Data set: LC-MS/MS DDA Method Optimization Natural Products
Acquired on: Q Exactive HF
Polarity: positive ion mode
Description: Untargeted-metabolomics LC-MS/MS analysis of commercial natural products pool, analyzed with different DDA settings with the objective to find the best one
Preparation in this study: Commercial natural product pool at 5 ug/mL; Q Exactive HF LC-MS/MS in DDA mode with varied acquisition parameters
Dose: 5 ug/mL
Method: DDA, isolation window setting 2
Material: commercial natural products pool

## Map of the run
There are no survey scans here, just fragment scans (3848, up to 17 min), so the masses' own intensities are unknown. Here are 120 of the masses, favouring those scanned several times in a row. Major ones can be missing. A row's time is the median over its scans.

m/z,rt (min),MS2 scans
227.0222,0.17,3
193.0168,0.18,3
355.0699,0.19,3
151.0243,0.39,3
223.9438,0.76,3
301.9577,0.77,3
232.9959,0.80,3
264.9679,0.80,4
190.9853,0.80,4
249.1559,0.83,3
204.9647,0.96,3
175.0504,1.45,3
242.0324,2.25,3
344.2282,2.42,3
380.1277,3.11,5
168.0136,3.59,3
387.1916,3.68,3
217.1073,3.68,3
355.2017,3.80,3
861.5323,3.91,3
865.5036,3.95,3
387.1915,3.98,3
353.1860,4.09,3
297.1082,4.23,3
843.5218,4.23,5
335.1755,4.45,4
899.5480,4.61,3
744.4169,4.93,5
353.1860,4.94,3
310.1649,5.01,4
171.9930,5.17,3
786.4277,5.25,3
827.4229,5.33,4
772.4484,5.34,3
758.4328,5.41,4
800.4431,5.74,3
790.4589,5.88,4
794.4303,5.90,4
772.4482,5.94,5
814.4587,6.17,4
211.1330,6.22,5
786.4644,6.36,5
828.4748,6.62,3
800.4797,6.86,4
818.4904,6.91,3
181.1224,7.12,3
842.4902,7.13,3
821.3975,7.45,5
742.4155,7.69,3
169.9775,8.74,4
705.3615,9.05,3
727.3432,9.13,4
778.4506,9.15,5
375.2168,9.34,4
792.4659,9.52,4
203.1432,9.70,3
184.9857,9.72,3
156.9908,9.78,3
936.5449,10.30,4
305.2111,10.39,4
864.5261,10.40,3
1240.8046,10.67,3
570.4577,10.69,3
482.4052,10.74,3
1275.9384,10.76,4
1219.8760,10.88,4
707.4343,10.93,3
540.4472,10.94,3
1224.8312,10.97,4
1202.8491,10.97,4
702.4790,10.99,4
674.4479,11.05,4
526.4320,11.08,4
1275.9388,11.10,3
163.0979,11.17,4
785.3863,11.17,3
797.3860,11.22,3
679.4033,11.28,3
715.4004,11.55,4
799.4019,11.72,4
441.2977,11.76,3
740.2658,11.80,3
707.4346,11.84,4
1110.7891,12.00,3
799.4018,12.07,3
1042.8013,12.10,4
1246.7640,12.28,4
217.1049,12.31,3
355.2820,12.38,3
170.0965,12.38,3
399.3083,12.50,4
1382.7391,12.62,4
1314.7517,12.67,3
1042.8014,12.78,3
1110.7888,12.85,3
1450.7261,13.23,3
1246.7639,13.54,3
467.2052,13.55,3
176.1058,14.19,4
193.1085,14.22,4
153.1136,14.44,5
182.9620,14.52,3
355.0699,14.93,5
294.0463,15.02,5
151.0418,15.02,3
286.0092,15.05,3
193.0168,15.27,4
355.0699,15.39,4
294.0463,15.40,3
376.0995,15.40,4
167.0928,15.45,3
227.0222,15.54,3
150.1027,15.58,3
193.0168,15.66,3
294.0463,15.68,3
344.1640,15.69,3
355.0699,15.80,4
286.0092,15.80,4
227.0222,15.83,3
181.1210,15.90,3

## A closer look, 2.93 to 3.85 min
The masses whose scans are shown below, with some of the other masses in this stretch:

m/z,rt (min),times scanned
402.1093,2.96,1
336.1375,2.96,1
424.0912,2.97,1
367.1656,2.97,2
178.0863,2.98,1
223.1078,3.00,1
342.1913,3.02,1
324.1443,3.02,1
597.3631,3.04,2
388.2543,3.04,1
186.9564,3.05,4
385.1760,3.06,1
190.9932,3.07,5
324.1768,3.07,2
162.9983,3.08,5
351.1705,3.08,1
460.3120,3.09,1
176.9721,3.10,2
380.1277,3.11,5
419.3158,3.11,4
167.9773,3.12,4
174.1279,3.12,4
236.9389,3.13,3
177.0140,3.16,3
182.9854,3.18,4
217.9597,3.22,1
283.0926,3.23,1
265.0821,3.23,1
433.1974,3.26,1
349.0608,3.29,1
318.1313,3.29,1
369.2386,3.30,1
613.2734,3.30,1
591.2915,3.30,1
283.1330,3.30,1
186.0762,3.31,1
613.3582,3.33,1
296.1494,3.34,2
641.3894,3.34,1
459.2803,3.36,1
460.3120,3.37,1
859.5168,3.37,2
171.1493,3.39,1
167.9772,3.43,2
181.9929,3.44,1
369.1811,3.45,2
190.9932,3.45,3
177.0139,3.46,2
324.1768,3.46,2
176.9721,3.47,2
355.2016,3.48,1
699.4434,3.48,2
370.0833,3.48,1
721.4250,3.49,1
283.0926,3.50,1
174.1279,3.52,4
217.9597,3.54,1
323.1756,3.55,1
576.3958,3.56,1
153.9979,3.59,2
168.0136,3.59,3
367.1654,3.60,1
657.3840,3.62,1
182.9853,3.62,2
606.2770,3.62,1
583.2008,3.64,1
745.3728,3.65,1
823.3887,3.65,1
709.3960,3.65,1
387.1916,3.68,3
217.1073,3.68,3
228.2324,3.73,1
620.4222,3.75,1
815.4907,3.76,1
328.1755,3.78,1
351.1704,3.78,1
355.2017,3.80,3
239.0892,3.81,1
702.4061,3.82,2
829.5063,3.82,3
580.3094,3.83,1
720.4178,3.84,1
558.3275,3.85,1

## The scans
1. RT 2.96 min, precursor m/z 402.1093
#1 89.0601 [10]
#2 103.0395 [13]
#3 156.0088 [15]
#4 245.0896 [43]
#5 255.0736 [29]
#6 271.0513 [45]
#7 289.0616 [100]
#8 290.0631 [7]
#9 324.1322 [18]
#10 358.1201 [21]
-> Tentative composition C17H21N3NaO5S+. Class: Carboxylic acids and derivatives.
Annotated peaks:
- 358.1201 C16H21N3NaO3S+ loss of CO2
- 324.1322 C16H19N3NaO3+ loss of CH2O2S
- 289.0616 C12H14N2NaO3S+
- 271.0513 C12H12N2NaO2S+
- 255.0736 C12H12N2NaO3+
- 245.0896 C11H14N2NaO3+
- 103.0395 C4H7O3+

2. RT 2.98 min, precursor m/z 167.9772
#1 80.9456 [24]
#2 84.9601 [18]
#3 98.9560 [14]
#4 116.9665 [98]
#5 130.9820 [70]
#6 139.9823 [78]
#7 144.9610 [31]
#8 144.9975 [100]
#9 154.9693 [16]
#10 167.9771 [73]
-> Likely inorganic or metal-containing ion.

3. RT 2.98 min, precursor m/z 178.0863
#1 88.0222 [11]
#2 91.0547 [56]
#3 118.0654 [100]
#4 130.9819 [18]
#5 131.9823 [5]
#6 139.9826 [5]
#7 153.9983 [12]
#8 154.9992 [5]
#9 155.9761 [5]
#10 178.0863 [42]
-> The ion is C10H12NO2+.
Annotated peaks:
- 178.0863 C10H12NO2+ precursor
- 118.0654 C8H8N+ loss of C2H4O2
- 91.0547 C7H7+ loss of C3H5NO2

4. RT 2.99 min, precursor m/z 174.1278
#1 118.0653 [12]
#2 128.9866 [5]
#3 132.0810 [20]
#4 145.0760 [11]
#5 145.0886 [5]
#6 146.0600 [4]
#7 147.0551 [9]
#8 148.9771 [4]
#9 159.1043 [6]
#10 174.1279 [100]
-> Tentatively 2,2,4-Trimethyl-1,2-dihydroquinoline, CC1=CC(C)(C)Nc2ccccc21 (C12H15N, [M+H]+).

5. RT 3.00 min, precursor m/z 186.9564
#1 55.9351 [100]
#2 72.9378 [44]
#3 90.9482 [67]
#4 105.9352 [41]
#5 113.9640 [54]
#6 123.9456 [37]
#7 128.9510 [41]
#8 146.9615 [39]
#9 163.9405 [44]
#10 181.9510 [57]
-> Likely inorganic or metal-containing ion.

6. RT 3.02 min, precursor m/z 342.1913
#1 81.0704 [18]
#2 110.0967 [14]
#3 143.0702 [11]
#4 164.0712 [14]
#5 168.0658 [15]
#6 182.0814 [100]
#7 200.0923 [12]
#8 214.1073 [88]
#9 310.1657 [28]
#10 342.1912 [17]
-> [M+H]+ of C17H27NO6; a weak lead is COC(=O)C1(C(O)C2C=CCCC2)N(C)C(=O)C(CCO)C1(C)O or something close to it.
Possible structures for C17H27NO6 [M+H]+ (probability):
- COC(=O)C1(C(O)C2C=CCCC2)N(C)C(=O)C(CCO)C1(C)O, p=0.26
- other, p=0.74
Annotated peaks:
- 342.1912 C17H28NO6+ precursor
- 310.1657 C16H24NO5+ loss of CH4O
- 214.1073 C10H16NO4+
- 200.0923 C9H14NO4+
- 182.0814 C9H12NO3+
- 168.0658 C8H10NO3+
- 164.0712 C9H10NO2+
- 143.0702 C7H11O3+
- 110.0967 C7H12N+
- 81.0704 C6H9+

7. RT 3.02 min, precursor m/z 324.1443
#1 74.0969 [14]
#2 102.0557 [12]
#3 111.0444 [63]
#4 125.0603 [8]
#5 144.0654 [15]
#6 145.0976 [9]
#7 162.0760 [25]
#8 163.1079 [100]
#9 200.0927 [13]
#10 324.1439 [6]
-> Tentative composition C16H22NO6+.
Annotated peaks:
- 324.1439 C16H22NO6+ precursor
- 200.0927 C9H14NO4+
- 162.0760 C6H12NO4+
- 144.0654 C6H10NO3+
- 125.0603 C7H9O2+
- 111.0444 C6H7O2+
- 102.0557 C4H8NO2+
- 74.0969 C4H12N+

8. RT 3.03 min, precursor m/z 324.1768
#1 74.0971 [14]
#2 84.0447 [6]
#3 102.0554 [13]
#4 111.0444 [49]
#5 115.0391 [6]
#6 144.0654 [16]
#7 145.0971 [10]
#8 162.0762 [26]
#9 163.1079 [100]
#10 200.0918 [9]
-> Ion C12H26N3O7+, likely [M+H]+ of C12H25N3O7; structure open. Class: Organooxygen compounds.
Annotated peaks:
- 200.0918 C9H14NO4+
- 163.1079 C6H15N2O3+
- 162.0762 C6H12NO4+
- 145.0971 C6H13N2O2+
- 144.0654 C6H10NO3+
- 115.0391 C5H7O3+
- 111.0444 C6H7O2+
- 102.0554 C4H8NO2+
- 84.0447 C4H6NO+
- 74.0971 C4H12N+

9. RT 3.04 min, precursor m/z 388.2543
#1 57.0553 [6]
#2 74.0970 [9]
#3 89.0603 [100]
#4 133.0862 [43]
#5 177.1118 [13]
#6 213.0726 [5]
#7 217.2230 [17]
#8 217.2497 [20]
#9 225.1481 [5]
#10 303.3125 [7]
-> Likely Octaethylene glycol, OCCOCCOCCOCCOCCOCCOCCOCCO (C16H34O9, [M+NH4]+). Class: Organooxygen compounds.
Possible structures for C16H34O9 [M+NH4]+ (probability):
- Octaethylene glycol, OCCOCCOCCOCCOCCOCCOCCOCCO, p=0.87
- other, p=0.13
Annotated peaks:
- 225.1481 C13H21O3+
- 177.1118 C8H17O4+ (piece *CCOCCOCCOCCO)
- 133.0862 C6H13O3+ (piece *CCOCCOCCO)
- 89.0603 C4H9O2+ (piece *CCOCCO)

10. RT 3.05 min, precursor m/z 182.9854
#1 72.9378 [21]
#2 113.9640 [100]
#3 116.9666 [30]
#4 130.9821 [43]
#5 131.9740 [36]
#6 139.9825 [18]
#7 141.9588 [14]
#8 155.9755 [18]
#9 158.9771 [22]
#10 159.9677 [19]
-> Likely inorganic or metal-containing ion.

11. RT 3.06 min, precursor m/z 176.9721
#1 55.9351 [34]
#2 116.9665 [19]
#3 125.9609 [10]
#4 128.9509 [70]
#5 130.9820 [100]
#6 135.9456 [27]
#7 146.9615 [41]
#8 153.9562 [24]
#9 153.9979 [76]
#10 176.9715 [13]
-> Likely inorganic or metal-containing ion.

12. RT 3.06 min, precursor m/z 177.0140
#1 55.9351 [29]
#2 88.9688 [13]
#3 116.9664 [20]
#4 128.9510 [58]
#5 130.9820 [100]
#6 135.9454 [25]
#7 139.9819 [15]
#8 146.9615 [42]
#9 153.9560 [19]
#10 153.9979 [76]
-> Likely inorganic or metal-containing ion.

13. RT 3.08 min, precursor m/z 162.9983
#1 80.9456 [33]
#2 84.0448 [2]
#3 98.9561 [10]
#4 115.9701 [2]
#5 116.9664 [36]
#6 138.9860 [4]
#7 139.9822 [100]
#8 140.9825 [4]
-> Likely inorganic or metal-containing ion.

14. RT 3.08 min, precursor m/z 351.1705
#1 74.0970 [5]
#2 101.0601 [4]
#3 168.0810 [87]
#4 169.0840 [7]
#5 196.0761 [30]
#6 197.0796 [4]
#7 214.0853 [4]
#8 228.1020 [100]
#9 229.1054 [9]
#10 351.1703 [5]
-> Ion C21H23N2O3+, likely [M+H]+ of C21H22N2O3; structure open.
Annotated peaks:
- 351.1703 C21H23N2O3+ precursor
- 228.1020 C14H14NO2+
- 196.0761 C13H10NO+
- 168.0810 C12H10N+
- 101.0601 C5H9O2+
- 74.0970 C4H12N+

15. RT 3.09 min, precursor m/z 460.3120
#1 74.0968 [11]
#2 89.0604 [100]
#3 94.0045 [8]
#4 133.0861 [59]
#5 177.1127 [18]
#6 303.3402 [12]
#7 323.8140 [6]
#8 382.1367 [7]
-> Tentative composition C20H46NO10+.
Possible structures for C20H42O10 [M+NH4]+ (probability):
- CC(C)(C)OOCCOCCOCCOCCOCCOCCOCCOCCO (in silico), p=0.10
- PEG-10EO, CCOCCOCCOCCOCCOCCOCCOCCOCCOCCO, p=0.04
- other, p=0.86
Annotated peaks:
- 177.1127 C8H17O4+
- 133.0861 C6H13O3+
- 89.0604 C4H9O2+

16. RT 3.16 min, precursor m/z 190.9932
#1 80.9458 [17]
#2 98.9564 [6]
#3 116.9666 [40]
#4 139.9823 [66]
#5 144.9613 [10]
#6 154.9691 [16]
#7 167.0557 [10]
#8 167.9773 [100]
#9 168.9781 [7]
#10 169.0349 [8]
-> Likely inorganic or metal-containing ion.

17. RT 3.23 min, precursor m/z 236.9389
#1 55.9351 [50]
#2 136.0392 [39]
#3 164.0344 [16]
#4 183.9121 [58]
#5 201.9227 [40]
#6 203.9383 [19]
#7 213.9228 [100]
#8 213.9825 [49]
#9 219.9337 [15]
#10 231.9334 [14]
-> Likely inorganic or metal-containing ion.

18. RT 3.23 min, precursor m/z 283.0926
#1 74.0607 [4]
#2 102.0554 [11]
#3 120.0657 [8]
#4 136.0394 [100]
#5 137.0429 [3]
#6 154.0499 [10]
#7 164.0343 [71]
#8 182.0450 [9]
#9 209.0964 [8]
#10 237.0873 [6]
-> [M+H]+ of C12H14N2O6; a weak lead is N-(3-formamido-2-hydroxybenzoyl)-l-threonine, CC(O)C(NC(=O)c1cccc(NC=O)c1O)C(=O)O or something close to it. Class: Benzene and substituted derivatives.
Possible structures for C12H14N2O6 [M+H]+ (probability):
- N-(3-formamido-2-hydroxybenzoyl)-l-threonine, CC(O)C(NC(=O)c1cccc(NC=O)c1O)C(=O)O, p=0.37
- COC(=O)C(CO)NC(=O)c1cccc(NC=O)c1O, p=0.05
- CC(OC(=O)c1cccc(NC=O)c1O)C(N)C(=O)O (in silico), p=0.04
- other, p=0.54
Annotated peaks:
- 237.0873 C11H13N2O4+ loss of CH2O2
- 182.0450 C8H8NO4+
- 164.0343 C8H6NO3+
- 154.0499 C7H8NO3+
- 136.0394 C7H6NO2+
- 120.0657 C4H10NO3+
- 102.0554 C4H8NO2+

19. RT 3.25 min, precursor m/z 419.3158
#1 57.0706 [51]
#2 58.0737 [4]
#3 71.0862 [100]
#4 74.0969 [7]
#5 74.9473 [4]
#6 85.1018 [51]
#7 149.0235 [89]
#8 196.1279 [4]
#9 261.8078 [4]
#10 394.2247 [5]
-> Ion C26H43O4+, likely [M+H]+ of C26H42O4; structure open.
Annotated peaks:
- 149.0235 C8H5O3+
- 85.1018 C6H13+
- 71.0862 C5H11+
- 57.0706 C4H9+

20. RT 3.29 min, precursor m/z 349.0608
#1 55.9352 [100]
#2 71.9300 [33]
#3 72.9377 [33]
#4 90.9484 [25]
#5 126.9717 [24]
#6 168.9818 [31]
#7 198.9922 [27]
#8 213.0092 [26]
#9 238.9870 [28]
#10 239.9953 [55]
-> Likely inorganic or metal-containing ion.

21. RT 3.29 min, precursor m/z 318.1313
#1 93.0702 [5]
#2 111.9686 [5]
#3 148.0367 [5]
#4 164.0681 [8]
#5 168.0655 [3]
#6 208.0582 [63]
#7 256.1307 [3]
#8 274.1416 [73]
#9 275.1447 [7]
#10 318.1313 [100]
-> Tentatively CC12OC(=O)C1(C(O)C1C=CCCC1)NC(=O)C2CCO (C15H21NO5, [M+Na]+).
Possible structures for C15H21NO5 [M+Na]+ (probability):
- CC12OC(=O)C1(C(O)C1C=CCCC1)NC(=O)C2CCO, p=0.66
- CC12OCCC1C(=O)NC2(C(=O)O)C(O)C1C=CCCC1, p=0.05
- other, p=0.29
Annotated peaks:
- 318.1313 C15H21NNaO5+ precursor
- 274.1416 C14H21NNaO3+ loss of CO2
- 208.0582 C8H11NNaO4+
- 168.0655 C8H10NO3+
- 164.0681 C7H11NNaO2+
- 148.0367 C6H7NNaO2+
- 93.0702 C7H9+

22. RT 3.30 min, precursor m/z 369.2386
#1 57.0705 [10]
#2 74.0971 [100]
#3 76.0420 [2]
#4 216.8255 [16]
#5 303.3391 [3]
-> Tentative composition C19H33N2O5+. This scan alone may not settle the call.
Possible structures for C19H29NO5 [M+NH4]+ (probability):
- dipivefrin, CNCC(O)c1ccc(OC(=O)C(C)(C)C)c(OC(=O)C(C)(C)C)c1, p=0.25
- other, p=0.75
Annotated peaks:
- 74.0971 C4H12N+
- 57.0705 C4H9+

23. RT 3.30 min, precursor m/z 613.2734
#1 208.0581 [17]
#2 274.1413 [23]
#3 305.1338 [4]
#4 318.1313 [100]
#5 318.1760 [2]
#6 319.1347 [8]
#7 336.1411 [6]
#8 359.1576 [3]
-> Elutes with scan 21, and together they fit one molecule, C15H21NO5, as [M+Na]+ there and [2M+Na]+ here. So this ion is probably C30H42N2NaO10+.
Annotated peaks:
- 318.1313 C15H21NNaO5+
- 274.1413 C14H21NNaO3+
- 208.0581 C8H11NNaO4+

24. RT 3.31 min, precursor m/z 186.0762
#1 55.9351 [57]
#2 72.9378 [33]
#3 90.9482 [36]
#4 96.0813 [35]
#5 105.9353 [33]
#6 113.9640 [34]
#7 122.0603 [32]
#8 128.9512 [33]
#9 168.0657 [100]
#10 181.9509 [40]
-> Tentative composition C8H12NO4+. Much of the strong signal is not assigned to this ion.

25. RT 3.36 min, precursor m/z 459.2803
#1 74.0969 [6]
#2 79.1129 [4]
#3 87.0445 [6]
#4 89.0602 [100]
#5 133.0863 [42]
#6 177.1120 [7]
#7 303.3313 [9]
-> C20H42O11, seen as [M+H]+; assigned to decaethylene glycol, OCCOCCOCCOCCOCCOCCOCCOCCOCCOCCO.
Possible structures for C20H42O11 [M+H]+ (probability):
- decaethylene glycol, OCCOCCOCCOCCOCCOCCOCCOCCOCCOCCO, p=0.90
- other, p=0.10
Annotated peaks:
- 177.1120 C8H17O4+ (piece *CCOCCOCCOCCO)
- 133.0863 C6H13O3+ (piece *CCOCCOCCO)
- 89.0602 C4H9O2+ (piece *CCOCCO)
- 87.0445 C4H7O2+

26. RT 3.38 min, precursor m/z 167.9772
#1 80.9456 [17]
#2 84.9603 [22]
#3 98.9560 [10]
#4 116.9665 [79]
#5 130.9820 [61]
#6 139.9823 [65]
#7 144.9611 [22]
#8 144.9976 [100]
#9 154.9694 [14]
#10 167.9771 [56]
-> Likely inorganic or metal-containing ion.

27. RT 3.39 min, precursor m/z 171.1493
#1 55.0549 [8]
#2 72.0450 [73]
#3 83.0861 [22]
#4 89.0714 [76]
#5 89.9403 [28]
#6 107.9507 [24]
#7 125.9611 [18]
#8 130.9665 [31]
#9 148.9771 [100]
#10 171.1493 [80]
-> Tentative composition C9H19N2O+.

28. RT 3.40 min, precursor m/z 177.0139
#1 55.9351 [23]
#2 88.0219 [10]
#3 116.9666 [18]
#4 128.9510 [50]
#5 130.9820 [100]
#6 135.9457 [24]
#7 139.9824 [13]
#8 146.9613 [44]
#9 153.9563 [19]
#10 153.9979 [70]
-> Likely inorganic or metal-containing ion.

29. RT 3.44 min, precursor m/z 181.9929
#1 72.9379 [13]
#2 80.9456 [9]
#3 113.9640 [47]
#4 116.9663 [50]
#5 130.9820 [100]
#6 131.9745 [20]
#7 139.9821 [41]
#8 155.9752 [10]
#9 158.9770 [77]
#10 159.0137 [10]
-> Likely inorganic or metal-containing ion.

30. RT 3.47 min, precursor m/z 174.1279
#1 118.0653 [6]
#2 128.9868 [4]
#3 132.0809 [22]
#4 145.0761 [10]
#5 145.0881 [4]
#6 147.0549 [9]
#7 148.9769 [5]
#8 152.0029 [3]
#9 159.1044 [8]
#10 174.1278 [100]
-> Tentatively 2,2,4-Trimethyl-1,2-dihydroquinoline, CC1=CC(C)(C)Nc2ccccc21 (C12H15N, [M+H]+).
Possible structures for C12H15N [M+H]+ (probability):
- 2,2,4-Trimethyl-1,2-dihydroquinoline, CC1=CC(C)(C)Nc2ccccc21, p=0.54
- other, p=0.46
Annotated peaks:
- 174.1278 C12H16N+ precursor
- 159.1044 C11H13N+•
- 145.0881 C10H11N+•
- 132.0809 C9H10N+ loss of C3H6
- 118.0653 C8H8N+ loss of C4H8

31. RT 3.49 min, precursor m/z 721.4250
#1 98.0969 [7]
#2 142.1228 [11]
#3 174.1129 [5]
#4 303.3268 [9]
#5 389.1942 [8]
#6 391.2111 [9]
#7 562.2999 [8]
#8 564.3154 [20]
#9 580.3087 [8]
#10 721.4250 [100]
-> Likely COC1C(O)CC(=O)OC(C)CC=CC=CC(OC2CCC(N(C)C)C(C)O2)C(C)CC(CC=O)C1OC1OC(C)C(O)C(N(C)C)C1O (C36H62N2O11, [M+Na]+). Class: Organooxygen compounds.
Possible structures for C36H62N2O11 [M+Na]+ (probability):
- COC1C(O)CC(=O)OC(C)CC=CC=CC(OC2CCC(N(C)C)C(C)O2)C(C)CC(CC=O)C1OC1OC(C)C(O)C(N(C)C)C1O, p=0.78
- COC1C(O)CC(=O)OC(C)CC=CC=CC(OC2CC(N(C)C)CC(C)O2)C(C)CC(CC=O)C1OC1OC(C)C(O)C(N(C)C)C1O (in silico), p=0.03
- other, p=0.19
Annotated peaks:
- 721.4250 C36H62N2NaO11+ precursor
- 580.3087 C28H47NNaO10+
- 564.3154 C28H47NNaO9+
- 562.2999 C28H45NNaO9+
- 391.2111 C22H31O6+
- 389.1942 C20H30NaO6+
- 174.1129 C8H16NO3+ (piece *C1OC(C)C(O)C(N(C)C)C1O)
- 142.1228 C8H16NO+ (piece *C1CCC(N(C)C)C(C)O1)
- 98.0969 C6H12N+

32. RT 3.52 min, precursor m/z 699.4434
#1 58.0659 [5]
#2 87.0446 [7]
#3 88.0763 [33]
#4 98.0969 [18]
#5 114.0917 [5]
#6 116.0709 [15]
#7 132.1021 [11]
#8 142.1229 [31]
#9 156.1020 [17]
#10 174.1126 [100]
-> Appears at about the same time as scan 31, and the two masses fit one molecule, C36H62N2O11, as [M+Na]+ there and [M+H]+ here. Level 2: C36H62N2O11 | [M+H]+ | COC1C(O)CC(=O)OC(C)CC=CC=CC(OC2CCC(N(C)C)C(C)O2)C(C)CC(CC=O)C1OC1OC(C)C(O)C(N(C)C)C1O.
Annotated peaks:
- 174.1126 C8H16NO3+ (piece *C1OC(C)C(O)C(N(C)C)C1O)
- 156.1020 C8H14NO2+
- 142.1229 C8H16NO+ (piece *C1CCC(N(C)C)C(C)O1)
- 132.1021 C6H14NO2+
- 116.0709 C5H10NO2+
- 114.0917 C6H12NO+
- 98.0969 C6H12N+
- 88.0763 C4H10NO+

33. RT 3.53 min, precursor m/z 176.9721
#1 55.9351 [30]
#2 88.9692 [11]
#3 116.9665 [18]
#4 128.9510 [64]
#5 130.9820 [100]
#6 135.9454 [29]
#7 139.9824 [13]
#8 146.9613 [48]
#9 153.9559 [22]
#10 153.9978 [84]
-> Likely inorganic or metal-containing ion.

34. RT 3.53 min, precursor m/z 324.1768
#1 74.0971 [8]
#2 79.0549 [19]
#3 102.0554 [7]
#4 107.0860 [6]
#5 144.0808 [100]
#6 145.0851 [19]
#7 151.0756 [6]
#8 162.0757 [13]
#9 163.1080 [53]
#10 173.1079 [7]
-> Ion C12H26N3O7+, likely [M+H]+ of C12H25N3O7; structure open. Class: Organooxygen compounds.
Possible structures for C12H25N3O7 [M+H]+ (probability):
- 4-O-(6-Amino-6-deoxy-glucopyranosyl)-2-deoxy-streptamine, NCC1OC(OC2C(N)CC(N)C(O)C2O)C(O)C(O)C1O, p=0.28
- Paromamine, NC1CC(N)C(OC2OC(CO)C(O)C(O)C2N)C(O)C1O, p=0.24
- Tobramycin, fragment AB or degraded, NC1CC(N)C(OC2OC(CO)C(O)C(N)C2O)C(O)C1O, p=0.04
- other, p=0.44
Annotated peaks:
- 173.1079 C11H13N2+
- 163.1080 C6H15N2O3+
- 162.0757 C6H12NO4+
- 151.0756 C9H11O2+
- 144.0808 C10H10N+
- 107.0860 C8H11+
- 102.0554 C4H8NO2+
- 79.0549 C6H7+
- 74.0971 C4H12N+

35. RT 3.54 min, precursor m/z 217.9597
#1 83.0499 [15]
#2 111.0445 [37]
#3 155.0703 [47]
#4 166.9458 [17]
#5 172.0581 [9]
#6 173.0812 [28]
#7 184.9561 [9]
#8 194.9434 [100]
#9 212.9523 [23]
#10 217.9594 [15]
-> Likely inorganic or metal-containing ion. This scan alone may not settle the call.

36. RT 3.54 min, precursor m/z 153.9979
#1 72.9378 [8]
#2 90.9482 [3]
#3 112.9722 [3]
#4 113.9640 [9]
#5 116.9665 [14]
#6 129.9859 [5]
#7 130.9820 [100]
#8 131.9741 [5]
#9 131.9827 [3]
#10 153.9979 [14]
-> Likely inorganic or metal-containing ion.

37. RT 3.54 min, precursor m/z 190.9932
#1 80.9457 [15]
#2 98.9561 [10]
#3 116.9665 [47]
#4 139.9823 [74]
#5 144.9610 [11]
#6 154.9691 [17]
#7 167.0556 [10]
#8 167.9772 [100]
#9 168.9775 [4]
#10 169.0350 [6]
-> Likely inorganic or metal-containing ion.

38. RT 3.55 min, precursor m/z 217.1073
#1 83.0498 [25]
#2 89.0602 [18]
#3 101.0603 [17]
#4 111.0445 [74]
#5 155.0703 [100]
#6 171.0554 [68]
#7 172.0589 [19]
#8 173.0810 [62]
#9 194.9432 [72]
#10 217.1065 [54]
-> Tentatively Lactone G (AA-DEG), O=C1CCCCC(=O)OCCOCCO1 (C10H16O5, [M+H]+). This scan alone may not settle the call.
Possible structures for C10H16O5 [M+H]+ (probability):
- Lactone G (AA-DEG), O=C1CCCCC(=O)OCCOCCO1, p=0.58
- other, p=0.42
Annotated peaks:
- 217.1065 C10H17O5+ precursor
- 173.0810 C8H13O4+ loss of C2H4O
- 155.0703 C8H11O3+ loss of C2H6O2
- 111.0445 C6H7O2+
- 101.0603 C5H9O2+
- 89.0602 C4H9O2+
- 83.0498 C5H7O+

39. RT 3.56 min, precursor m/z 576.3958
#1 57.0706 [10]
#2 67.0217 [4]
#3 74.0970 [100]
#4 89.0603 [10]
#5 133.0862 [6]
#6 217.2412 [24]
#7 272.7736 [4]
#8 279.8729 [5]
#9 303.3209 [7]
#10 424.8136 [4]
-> Small ions: 133.0862 C6H13O3+, 89.0603 C4H9O2+, 74.0970 C4H12N+.

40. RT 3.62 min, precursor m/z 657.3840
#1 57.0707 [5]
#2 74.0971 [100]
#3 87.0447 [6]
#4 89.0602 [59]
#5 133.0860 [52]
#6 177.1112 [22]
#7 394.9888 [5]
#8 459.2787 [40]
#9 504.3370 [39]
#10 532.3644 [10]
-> Small ions: 133.0860 C6H13O3+, 89.0602 C4H9O2+.

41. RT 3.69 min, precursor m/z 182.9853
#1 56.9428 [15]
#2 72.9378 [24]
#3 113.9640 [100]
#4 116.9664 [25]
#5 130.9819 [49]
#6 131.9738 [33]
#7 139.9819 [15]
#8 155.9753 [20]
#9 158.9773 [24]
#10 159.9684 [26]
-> Likely inorganic or metal-containing ion.

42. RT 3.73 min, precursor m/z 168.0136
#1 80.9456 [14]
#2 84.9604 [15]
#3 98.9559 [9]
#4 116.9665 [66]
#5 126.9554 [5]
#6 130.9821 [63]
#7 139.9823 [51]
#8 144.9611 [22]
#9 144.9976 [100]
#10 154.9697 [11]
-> Likely inorganic or metal-containing ion.

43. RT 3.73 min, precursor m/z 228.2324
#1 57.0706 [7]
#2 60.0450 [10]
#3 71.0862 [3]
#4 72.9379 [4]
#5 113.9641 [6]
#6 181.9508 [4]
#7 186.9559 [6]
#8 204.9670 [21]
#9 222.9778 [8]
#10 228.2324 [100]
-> Tentative composition C14H30NO+.

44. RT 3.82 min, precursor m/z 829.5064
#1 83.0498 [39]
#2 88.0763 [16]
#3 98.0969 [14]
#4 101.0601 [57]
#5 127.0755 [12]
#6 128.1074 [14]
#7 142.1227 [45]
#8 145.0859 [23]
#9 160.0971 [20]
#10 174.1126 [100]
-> The ion is C42H73N2O14+. Class: Organooxygen compounds.
Annotated peaks:
- 174.1126 C8H16NO3+
- 160.0971 C7H14NO3+
- 145.0859 C7H13O3+
- 142.1227 C8H16NO+
- 128.1074 C7H14NO+
- 127.0755 C7H11O2+
- 101.0601 C5H9O2+
- 98.0969 C6H12N+
- 88.0763 C4H10NO+
- 83.0498 C5H7O+

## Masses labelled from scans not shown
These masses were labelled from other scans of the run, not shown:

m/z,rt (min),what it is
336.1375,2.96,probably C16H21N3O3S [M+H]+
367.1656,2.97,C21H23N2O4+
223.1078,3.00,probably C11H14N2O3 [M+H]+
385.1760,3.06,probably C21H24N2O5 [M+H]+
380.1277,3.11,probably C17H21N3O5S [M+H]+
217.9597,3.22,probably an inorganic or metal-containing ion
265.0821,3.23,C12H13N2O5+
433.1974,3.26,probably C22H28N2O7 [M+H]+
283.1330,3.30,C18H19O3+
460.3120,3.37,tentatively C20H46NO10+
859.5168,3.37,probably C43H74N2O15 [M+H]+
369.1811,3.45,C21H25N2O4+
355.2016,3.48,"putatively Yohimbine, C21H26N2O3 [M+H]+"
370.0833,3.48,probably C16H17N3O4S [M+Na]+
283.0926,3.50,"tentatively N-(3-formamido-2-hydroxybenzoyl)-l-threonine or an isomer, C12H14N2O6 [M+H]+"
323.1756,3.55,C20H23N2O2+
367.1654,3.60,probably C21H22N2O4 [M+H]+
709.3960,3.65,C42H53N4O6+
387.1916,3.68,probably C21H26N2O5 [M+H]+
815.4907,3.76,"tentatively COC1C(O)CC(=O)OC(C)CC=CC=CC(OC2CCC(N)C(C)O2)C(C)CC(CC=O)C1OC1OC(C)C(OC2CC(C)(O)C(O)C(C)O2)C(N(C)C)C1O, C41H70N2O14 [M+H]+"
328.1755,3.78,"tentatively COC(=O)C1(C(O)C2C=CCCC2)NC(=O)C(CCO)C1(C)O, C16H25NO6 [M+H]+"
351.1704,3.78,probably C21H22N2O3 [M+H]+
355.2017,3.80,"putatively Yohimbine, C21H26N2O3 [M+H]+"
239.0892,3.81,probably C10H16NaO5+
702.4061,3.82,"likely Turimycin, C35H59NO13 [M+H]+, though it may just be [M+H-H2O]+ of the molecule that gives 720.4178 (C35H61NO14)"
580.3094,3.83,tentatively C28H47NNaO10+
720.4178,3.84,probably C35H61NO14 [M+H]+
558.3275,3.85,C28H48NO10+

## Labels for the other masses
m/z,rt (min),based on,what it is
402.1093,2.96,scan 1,tentatively C17H21N3NaO5S+
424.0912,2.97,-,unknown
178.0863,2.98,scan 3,C10H12NO2+
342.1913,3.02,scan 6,"tentatively COC(=O)C1(C(O)C2C=CCCC2)N(C)C(=O)C(CCO)C1(C)O or an isomer, C17H27NO6 [M+H]+"
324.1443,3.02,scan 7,tentatively C16H22NO6+
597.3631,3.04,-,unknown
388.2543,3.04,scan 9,"likely Octaethylene glycol, C16H34O9 [M+NH4]+, usually a lab contaminant"
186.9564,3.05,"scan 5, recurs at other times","probably an inorganic or metal-containing ion (perhaps background, or a peak's tail)"
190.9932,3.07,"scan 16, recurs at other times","probably an inorganic or metal-containing ion (perhaps background, or a peak's tail)"
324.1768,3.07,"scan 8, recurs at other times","probably C12H25N3O7 [M+H]+ (perhaps background, or a peak's tail)"
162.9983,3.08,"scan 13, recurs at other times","probably an inorganic or metal-containing ion (perhaps background, or a peak's tail)"
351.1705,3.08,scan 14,probably C21H22N2O3 [M+H]+
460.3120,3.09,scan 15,tentatively C20H46NO10+
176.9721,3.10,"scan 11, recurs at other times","probably an inorganic or metal-containing ion (perhaps background, or a peak's tail)"
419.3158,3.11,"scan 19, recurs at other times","probably C26H42O4 [M+H]+ (perhaps background, or a peak's tail)"
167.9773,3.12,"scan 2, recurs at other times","probably an inorganic or metal-containing ion (perhaps background, or a peak's tail)"
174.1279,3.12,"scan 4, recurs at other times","tentatively 2,2,4-Trimethyl-1,2-dihydroquinoline, C12H15N [M+H]+, usually a lab contaminant (perhaps background, or a peak's tail)"
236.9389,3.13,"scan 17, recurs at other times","probably an inorganic or metal-containing ion (perhaps background, or a peak's tail)"
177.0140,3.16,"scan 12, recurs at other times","probably an inorganic or metal-containing ion (perhaps background, or a peak's tail)"
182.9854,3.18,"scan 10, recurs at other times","probably an inorganic or metal-containing ion (perhaps background, or a peak's tail)"
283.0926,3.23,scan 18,"tentatively N-(3-formamido-2-hydroxybenzoyl)-l-threonine or an isomer, C12H14N2O6 [M+H]+"
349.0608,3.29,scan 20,probably an inorganic or metal-containing ion
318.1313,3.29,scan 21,"tentatively CC12OC(=O)C1(C(O)C1C=CCCC1)NC(=O)C2CCO, C15H21NO5 [M+Na]+"
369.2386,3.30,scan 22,tentatively C19H33N2O5+
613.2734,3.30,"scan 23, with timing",probably [2M+Na]+ of the molecule that gives 318.1313 (tentatively CC12OC(=O)C1(C(O)C1C=CCCC1)NC(=O)C2CCO)
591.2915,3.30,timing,probably [2M+H]+ of the molecule that gives 318.1313 (tentatively CC12OC(=O)C1(C(O)C1C=CCCC1)NC(=O)C2CCO)
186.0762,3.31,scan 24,tentatively C8H12NO4+ (the spectrum may be mixed)
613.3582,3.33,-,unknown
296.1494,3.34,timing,probably [M+H]+ of the molecule that gives 318.1313 (tentatively CC12OC(=O)C1(C(O)C1C=CCCC1)NC(=O)C2CCO)
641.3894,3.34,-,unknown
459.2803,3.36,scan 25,"decaethylene glycol, C20H42O11 [M+H]+, usually a lab contaminant"
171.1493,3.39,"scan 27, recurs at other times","tentatively C9H19N2O+ (perhaps background, or a peak's tail)"
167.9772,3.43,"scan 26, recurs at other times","probably an inorganic or metal-containing ion (perhaps background, or a peak's tail)"
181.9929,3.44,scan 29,probably an inorganic or metal-containing ion
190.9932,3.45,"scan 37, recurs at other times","probably an inorganic or metal-containing ion (perhaps background, or a peak's tail)"
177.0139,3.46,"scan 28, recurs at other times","probably an inorganic or metal-containing ion (perhaps background, or a peak's tail)"
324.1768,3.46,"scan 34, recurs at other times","probably C12H25N3O7 [M+H]+ (perhaps background, or a peak's tail)"
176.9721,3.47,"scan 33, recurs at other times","probably an inorganic or metal-containing ion (perhaps background, or a peak's tail)"
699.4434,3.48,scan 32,"putatively COC1C(O)CC(=O)OC(C)CC=CC=CC(OC2CCC(N(C)C)C(C)O2)C(C)CC(CC=O)C1OC1OC(C)C(O)C(N(C)C)C1O, C36H62N2O11 [M+H]+"
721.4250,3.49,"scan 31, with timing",probably [M+Na]+ of the molecule that gives 699.4434 (C36H62N2O11)
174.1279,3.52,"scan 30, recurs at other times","tentatively 2,2,4-Trimethyl-1,2-dihydroquinoline, C12H15N [M+H]+, usually a lab contaminant (perhaps background, or a peak's tail)"
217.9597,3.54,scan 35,probably an inorganic or metal-containing ion
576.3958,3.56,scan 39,unknown
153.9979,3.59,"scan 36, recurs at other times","probably an inorganic or metal-containing ion (perhaps background, or a peak's tail)"
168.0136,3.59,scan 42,probably an inorganic or metal-containing ion
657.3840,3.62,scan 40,unknown
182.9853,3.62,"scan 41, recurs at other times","probably an inorganic or metal-containing ion (perhaps background, or a peak's tail)"
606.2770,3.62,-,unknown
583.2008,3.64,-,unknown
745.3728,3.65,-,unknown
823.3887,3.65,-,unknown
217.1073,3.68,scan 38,"tentatively Lactone G (AA-DEG), C10H16O5 [M+H]+, usually a lab contaminant"
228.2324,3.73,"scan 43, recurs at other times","tentatively C14H30NO+ (perhaps background, or a peak's tail)"
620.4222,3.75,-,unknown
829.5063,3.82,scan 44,C42H73N2O14+

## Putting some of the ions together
- At 3.29 min, 4 masses probably come from one molecule, tentatively CC12OC(=O)C1(C(O)C1C=CCCC1)NC(=O)C2CCO (C15H21NO5): 318.1313 [M+Na]+, 296.1494 [M+H]+, 591.2915 [2M+H]+ and 613.2734 [2M+Na]+.
- At 3.48 min, 2 masses probably come from one molecule, putatively COC1C(O)CC(=O)OC(C)CC=CC=CC(OC2CCC(N(C)C)C(C)O2)C(C)CC(CC=O)C1OC1OC(C)C(O)C(N(C)C)C1O (C36H62N2O11): 699.4434 [M+H]+ and 721.4250 [M+Na]+.